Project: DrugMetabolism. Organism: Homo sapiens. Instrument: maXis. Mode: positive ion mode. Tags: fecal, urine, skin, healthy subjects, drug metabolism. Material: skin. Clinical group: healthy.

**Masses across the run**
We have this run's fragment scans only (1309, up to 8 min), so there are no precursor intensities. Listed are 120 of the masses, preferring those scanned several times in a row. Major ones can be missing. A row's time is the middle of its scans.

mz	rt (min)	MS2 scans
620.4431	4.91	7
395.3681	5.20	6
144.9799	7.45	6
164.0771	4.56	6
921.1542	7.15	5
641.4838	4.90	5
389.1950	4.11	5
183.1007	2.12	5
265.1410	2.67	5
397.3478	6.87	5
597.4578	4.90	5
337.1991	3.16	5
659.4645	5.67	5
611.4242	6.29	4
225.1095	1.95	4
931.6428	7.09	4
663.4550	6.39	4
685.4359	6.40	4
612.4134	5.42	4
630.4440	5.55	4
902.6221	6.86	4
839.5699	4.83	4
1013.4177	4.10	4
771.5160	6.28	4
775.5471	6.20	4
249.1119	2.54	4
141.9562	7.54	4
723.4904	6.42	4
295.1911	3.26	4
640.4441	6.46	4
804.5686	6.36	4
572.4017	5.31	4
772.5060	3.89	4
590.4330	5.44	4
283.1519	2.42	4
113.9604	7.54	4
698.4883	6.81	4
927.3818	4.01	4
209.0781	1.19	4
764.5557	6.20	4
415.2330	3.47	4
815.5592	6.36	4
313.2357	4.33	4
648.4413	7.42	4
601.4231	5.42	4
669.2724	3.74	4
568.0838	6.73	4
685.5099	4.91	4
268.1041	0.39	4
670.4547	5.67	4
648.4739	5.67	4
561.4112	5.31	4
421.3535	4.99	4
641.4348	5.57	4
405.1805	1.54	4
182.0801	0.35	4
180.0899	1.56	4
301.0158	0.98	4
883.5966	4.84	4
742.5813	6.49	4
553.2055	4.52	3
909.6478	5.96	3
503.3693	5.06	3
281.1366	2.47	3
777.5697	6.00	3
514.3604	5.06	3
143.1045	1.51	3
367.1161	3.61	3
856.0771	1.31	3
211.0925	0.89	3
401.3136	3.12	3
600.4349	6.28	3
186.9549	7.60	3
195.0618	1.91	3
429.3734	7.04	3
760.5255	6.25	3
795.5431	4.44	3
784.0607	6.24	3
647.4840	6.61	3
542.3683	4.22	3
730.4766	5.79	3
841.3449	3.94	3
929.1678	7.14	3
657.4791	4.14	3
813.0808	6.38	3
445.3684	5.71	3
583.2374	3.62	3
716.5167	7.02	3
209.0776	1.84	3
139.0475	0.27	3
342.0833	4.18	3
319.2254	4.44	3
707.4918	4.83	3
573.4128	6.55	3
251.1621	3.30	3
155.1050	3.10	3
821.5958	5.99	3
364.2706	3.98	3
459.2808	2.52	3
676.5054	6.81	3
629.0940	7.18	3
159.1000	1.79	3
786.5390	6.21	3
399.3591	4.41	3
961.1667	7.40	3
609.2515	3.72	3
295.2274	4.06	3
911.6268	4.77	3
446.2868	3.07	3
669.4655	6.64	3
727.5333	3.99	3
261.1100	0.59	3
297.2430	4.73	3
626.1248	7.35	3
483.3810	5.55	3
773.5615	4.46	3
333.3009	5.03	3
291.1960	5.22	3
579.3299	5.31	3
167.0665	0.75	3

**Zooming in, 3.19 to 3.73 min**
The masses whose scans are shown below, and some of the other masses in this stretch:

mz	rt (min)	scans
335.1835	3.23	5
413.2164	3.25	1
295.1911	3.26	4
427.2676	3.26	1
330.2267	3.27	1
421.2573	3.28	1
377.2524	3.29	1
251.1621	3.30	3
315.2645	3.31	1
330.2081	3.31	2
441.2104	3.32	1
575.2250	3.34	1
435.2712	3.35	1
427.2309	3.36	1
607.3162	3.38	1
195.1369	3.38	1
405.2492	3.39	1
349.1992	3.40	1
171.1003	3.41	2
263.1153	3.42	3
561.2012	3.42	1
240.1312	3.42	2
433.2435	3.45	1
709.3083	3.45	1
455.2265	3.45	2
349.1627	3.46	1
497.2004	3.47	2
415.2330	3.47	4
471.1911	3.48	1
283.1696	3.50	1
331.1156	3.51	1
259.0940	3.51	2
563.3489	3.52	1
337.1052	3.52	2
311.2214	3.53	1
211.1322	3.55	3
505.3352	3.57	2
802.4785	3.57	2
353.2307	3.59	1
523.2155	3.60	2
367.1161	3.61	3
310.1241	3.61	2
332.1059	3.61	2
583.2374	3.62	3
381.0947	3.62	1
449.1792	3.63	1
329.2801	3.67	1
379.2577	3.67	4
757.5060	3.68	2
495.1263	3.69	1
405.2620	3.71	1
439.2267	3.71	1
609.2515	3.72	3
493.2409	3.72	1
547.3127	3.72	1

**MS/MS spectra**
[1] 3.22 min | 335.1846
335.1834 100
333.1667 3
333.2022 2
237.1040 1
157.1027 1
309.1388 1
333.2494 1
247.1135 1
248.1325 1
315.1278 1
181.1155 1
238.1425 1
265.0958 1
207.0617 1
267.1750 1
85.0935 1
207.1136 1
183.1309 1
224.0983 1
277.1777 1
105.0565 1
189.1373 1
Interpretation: Ion formula probably C17H28NaO5+. This ion alone may not settle the call.

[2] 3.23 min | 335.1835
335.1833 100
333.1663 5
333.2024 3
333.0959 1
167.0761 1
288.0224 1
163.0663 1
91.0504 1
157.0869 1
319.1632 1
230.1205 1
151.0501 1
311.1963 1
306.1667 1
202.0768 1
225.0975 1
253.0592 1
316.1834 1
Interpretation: Ion formula probably C17H28NaO5+. This ion alone may not settle the call.

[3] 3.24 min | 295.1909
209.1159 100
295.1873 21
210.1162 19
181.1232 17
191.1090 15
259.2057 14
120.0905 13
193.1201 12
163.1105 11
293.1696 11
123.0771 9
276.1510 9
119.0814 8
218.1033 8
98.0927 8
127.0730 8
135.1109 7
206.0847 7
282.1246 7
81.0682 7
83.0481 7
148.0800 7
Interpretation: Ion formula probably C17H27O4+.
Assigned peaks:
81.0682 C6H9+
83.0481 C5H7O+
163.1105 C11H15O+
181.1232 C11H17O2+
193.1201 C12H17O2+
209.1159 C12H17O3+
295.1873 C17H27O4+ precursor

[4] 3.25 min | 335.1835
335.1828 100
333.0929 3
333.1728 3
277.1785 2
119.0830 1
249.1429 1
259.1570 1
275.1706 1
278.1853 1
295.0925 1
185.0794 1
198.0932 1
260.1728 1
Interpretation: The ion is C17H28NaO5+. This ion alone may not settle the call.

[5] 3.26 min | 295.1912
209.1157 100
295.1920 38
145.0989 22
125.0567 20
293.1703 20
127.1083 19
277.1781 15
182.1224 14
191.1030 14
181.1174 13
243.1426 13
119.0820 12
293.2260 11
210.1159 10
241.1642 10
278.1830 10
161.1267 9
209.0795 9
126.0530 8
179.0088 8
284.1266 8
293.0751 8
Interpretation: Ion formula probably C17H27O4+. A better scan would help confirm this.

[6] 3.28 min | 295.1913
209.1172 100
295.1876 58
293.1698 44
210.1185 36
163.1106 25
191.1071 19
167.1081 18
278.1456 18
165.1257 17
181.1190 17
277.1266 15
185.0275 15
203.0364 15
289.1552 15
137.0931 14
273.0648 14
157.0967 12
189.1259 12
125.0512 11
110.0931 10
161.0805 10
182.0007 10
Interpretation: The ion is C17H27O4+. A better scan would help confirm this.

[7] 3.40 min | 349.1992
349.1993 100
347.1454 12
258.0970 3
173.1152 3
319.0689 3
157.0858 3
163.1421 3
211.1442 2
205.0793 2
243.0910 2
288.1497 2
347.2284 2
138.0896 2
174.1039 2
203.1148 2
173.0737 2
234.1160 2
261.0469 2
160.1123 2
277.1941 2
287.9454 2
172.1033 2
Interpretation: Ion formula probably C18H30NaO5+. This ion alone may not settle the call.

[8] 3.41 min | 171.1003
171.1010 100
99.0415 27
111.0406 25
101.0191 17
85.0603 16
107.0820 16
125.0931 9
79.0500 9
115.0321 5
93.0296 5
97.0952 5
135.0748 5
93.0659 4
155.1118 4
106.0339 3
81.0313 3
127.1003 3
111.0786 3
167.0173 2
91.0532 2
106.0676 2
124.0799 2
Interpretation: The ion is C9H15O3+. A better scan would help confirm this. Much of the strong signal is not assigned to this ion.

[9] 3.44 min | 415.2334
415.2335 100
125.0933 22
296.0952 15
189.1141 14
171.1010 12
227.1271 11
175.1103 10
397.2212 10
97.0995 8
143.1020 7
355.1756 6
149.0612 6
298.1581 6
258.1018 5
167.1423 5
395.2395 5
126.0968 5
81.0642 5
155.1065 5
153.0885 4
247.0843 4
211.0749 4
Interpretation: The ion is C21H35O8+. This ion alone may not settle the call.

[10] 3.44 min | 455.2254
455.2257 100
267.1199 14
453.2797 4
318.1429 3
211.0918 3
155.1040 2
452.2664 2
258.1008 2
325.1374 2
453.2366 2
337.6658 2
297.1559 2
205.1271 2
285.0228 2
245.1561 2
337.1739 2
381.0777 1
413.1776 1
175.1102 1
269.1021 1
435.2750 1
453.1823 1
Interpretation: Ion formula probably C21H36NaO9+.
Assigned peaks:
155.1040 C7H16NaO2+
211.0918 C9H16NaO4+
269.1021 C13H17O6+
285.0228 C9H10NaO9+
297.1559 C12H25O8+
413.1776 C18H30NaO9+
455.2257 C21H36NaO9+ precursor

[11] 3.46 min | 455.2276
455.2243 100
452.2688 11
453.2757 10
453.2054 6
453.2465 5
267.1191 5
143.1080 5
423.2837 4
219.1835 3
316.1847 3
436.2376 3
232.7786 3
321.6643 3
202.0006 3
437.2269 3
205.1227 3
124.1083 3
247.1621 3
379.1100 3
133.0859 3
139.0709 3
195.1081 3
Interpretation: The ion is C21H36NaO9+. This ion alone may not settle the call.

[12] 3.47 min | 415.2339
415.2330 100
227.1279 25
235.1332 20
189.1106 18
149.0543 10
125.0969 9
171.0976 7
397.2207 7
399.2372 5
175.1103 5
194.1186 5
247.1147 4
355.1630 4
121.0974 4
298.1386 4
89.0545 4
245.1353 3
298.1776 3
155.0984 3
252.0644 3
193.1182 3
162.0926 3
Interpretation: Ion formula probably C21H35O8+.
Assigned peaks:
125.0969 C8H13O+
175.1103 C12H15O+
189.1106 C9H17O4+
227.1279 C12H19O4+
235.1332 C14H19O3+
245.1353 C12H21O5+
247.1147 C11H19O6+
397.2207 C21H33O7+
415.2330 C21H35O8+ precursor

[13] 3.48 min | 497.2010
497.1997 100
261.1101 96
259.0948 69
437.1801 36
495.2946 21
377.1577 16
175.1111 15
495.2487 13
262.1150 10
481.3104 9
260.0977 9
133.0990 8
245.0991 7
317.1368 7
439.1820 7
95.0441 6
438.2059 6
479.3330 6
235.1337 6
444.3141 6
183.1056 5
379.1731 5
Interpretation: Ion formula probably C22H34NaO11+. A better scan would help confirm this.
Assigned peaks:
175.1111 C12H15O+
235.1337 C14H19O3+
317.1368 C16H22NaO5+
497.1997 C22H34NaO11+ precursor

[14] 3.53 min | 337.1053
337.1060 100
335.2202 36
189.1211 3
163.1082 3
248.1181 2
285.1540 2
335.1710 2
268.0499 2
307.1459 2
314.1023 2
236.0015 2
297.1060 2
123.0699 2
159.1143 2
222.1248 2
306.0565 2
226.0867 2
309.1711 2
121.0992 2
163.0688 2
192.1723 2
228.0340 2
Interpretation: Ion formula probably C18H18NaO5+. This ion alone may not settle the call.

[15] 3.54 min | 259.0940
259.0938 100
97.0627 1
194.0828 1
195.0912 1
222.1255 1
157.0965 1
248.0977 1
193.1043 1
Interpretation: Ion formula probably C13H16NaO4+. A better scan would help confirm this.

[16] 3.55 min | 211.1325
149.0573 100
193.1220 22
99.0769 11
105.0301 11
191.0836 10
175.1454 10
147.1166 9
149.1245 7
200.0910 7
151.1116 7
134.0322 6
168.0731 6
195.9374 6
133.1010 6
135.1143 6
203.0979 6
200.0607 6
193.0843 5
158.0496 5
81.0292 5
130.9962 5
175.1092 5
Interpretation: Ion formula probably C12H19O3+.
Assigned peaks:
133.1010 C10H13+
147.1166 C11H15+
149.0573 C9H9O2+
151.1116 C10H15O+
175.1092 C12H15O+
193.1220 C12H17O2+

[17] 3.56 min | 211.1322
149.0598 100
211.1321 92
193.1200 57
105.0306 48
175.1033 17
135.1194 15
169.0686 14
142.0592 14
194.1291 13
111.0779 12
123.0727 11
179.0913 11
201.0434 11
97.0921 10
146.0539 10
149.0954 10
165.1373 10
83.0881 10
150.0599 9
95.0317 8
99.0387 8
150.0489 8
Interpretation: Ion formula probably C12H19O3+.
Assigned peaks:
149.0598 C9H9O2+
149.0954 C10H13O+
193.1200 C12H17O2+
211.1321 C12H19O3+ precursor

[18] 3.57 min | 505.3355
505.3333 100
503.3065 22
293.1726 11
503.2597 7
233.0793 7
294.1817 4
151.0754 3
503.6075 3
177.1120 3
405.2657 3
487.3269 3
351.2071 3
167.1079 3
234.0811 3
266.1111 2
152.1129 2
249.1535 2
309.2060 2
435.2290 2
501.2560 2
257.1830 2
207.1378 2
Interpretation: Ion formula probably C24H50NaO9+. This ion alone may not settle the call.

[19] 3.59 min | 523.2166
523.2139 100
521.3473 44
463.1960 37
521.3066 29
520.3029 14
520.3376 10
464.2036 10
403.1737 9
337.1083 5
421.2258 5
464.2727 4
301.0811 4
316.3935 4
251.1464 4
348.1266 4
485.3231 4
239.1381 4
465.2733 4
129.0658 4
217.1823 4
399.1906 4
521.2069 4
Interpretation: Ion formula probably C24H36NaO11+. A better scan would help confirm this.

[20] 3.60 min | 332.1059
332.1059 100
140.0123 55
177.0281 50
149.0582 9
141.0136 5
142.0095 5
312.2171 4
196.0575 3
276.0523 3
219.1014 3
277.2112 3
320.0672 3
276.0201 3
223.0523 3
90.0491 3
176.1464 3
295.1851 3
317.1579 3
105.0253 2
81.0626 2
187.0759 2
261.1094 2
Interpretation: Ion formula probably C12H24NNaO4PS+. This ion alone may not settle the call.

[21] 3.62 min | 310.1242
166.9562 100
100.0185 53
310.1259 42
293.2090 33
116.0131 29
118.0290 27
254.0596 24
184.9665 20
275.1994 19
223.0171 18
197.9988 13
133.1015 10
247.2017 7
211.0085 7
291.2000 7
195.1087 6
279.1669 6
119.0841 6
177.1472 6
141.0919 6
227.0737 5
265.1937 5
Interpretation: Likely formula C12H24NO4PS ([M+H]+, ion C12H25NO4PS+).
Assigned peaks:
118.0290 C7H4NO+
119.0841 C9H11+
133.1015 C10H13+
166.9562 C3H4O4PS+
197.9988 C4H9NO4PS+
223.0171 C7H12O4PS+
254.0596 C8H17NO4PS+
310.1259 C12H25NO4PS+ precursor

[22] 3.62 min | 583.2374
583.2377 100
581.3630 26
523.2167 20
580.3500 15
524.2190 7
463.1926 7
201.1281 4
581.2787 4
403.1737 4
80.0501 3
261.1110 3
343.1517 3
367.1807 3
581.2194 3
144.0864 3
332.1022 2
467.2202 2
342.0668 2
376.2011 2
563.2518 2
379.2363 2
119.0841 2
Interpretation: Ion formula probably C26H40NaO13+. A better scan would help confirm this.

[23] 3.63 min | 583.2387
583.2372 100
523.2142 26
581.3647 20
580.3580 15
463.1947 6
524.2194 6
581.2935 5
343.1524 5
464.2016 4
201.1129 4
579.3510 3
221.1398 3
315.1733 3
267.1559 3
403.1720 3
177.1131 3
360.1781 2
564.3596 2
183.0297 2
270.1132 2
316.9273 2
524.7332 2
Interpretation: Ion formula probably C26H40NaO13+. A better scan would help confirm this.
Assigned peaks:
177.1131 C8H17O4+
183.0297 C8H7O5+
201.1129 C10H17O4+
343.1524 C18H24NaO5+
403.1720 C20H28NaO7+
583.2372 C26H40NaO13+ precursor

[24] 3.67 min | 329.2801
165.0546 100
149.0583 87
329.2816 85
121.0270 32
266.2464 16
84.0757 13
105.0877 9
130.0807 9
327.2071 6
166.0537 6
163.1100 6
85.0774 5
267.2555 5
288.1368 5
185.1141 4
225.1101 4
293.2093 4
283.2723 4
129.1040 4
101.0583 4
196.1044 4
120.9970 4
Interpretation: The ion is C18H37N2O3+.
Assigned peaks:
121.0270 C7H5O2+
149.0583 C9H9O2+
163.1100 C11H15O+
266.2464 C17H32NO+
283.2723 C17H35N2O+
329.2816 C18H37N2O3+ precursor

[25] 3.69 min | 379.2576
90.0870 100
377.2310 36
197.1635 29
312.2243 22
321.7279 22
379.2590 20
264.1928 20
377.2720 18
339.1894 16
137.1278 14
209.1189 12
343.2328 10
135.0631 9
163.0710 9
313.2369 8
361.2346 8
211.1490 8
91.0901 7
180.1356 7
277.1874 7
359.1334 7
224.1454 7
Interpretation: Ion formula probably C24H36NaO2+. This ion alone may not settle the call. Much of the strong signal is not assigned to this ion.

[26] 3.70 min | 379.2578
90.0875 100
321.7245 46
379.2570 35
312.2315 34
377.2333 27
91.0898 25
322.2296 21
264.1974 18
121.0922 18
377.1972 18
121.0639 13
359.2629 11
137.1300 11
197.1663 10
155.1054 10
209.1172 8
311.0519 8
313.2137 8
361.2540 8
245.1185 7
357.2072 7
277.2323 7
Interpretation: Ion formula probably C24H36NaO2+. This ion alone may not settle the call. Much of the strong signal is not assigned to this ion.

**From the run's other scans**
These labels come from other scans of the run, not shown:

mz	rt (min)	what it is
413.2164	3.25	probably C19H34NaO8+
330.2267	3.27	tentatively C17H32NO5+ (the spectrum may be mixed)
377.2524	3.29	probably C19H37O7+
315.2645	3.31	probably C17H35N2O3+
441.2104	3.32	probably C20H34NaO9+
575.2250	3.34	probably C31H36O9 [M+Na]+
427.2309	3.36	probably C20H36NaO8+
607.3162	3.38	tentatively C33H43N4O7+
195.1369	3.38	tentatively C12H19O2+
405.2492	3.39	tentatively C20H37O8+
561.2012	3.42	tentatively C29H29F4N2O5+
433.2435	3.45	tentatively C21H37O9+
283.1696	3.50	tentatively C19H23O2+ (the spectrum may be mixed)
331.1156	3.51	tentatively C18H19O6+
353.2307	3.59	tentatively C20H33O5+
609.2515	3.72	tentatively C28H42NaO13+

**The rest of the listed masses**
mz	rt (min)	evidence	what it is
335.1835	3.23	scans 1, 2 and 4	tentatively C17H28NaO5+
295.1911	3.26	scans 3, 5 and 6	tentatively C17H27O4+
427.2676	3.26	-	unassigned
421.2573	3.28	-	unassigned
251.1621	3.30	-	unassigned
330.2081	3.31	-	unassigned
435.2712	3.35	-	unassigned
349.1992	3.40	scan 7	tentatively C18H30NaO5+
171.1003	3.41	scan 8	probably C9H15O3+ (the spectrum may be mixed)
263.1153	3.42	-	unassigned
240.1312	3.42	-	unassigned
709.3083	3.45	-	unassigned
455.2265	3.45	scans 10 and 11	tentatively C21H36NaO9+
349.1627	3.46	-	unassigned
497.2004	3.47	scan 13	tentatively C22H34NaO11+
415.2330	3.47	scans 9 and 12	probably C21H35O8+
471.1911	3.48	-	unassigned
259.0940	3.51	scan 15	tentatively C13H16NaO4+
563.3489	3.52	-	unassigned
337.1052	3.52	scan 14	tentatively C18H18NaO5+
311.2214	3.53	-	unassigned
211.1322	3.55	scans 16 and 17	tentatively C12H19O3+
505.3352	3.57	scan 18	tentatively C24H50NaO9+
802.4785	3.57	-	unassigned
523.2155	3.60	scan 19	tentatively C24H36NaO11+
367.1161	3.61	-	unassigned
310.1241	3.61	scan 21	probably C12H24NO4PS [M+H]+
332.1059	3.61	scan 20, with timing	probably [M+Na]+ of the molecule that gives 310.1241 (C12H24NO4PS)
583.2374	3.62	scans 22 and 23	tentatively C26H40NaO13+
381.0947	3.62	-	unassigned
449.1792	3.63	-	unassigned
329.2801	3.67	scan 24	C18H37N2O3+
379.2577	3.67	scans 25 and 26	tentatively C24H36NaO2+ (the spectrum may be mixed)
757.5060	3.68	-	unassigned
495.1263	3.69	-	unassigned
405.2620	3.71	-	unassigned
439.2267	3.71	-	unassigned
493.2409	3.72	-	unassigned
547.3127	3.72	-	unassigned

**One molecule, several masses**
- At 3.61 min, 2 masses probably come from one molecule, C12H24NO4PS: 310.1241 [M+H]+ and 332.1059 [M+Na]+.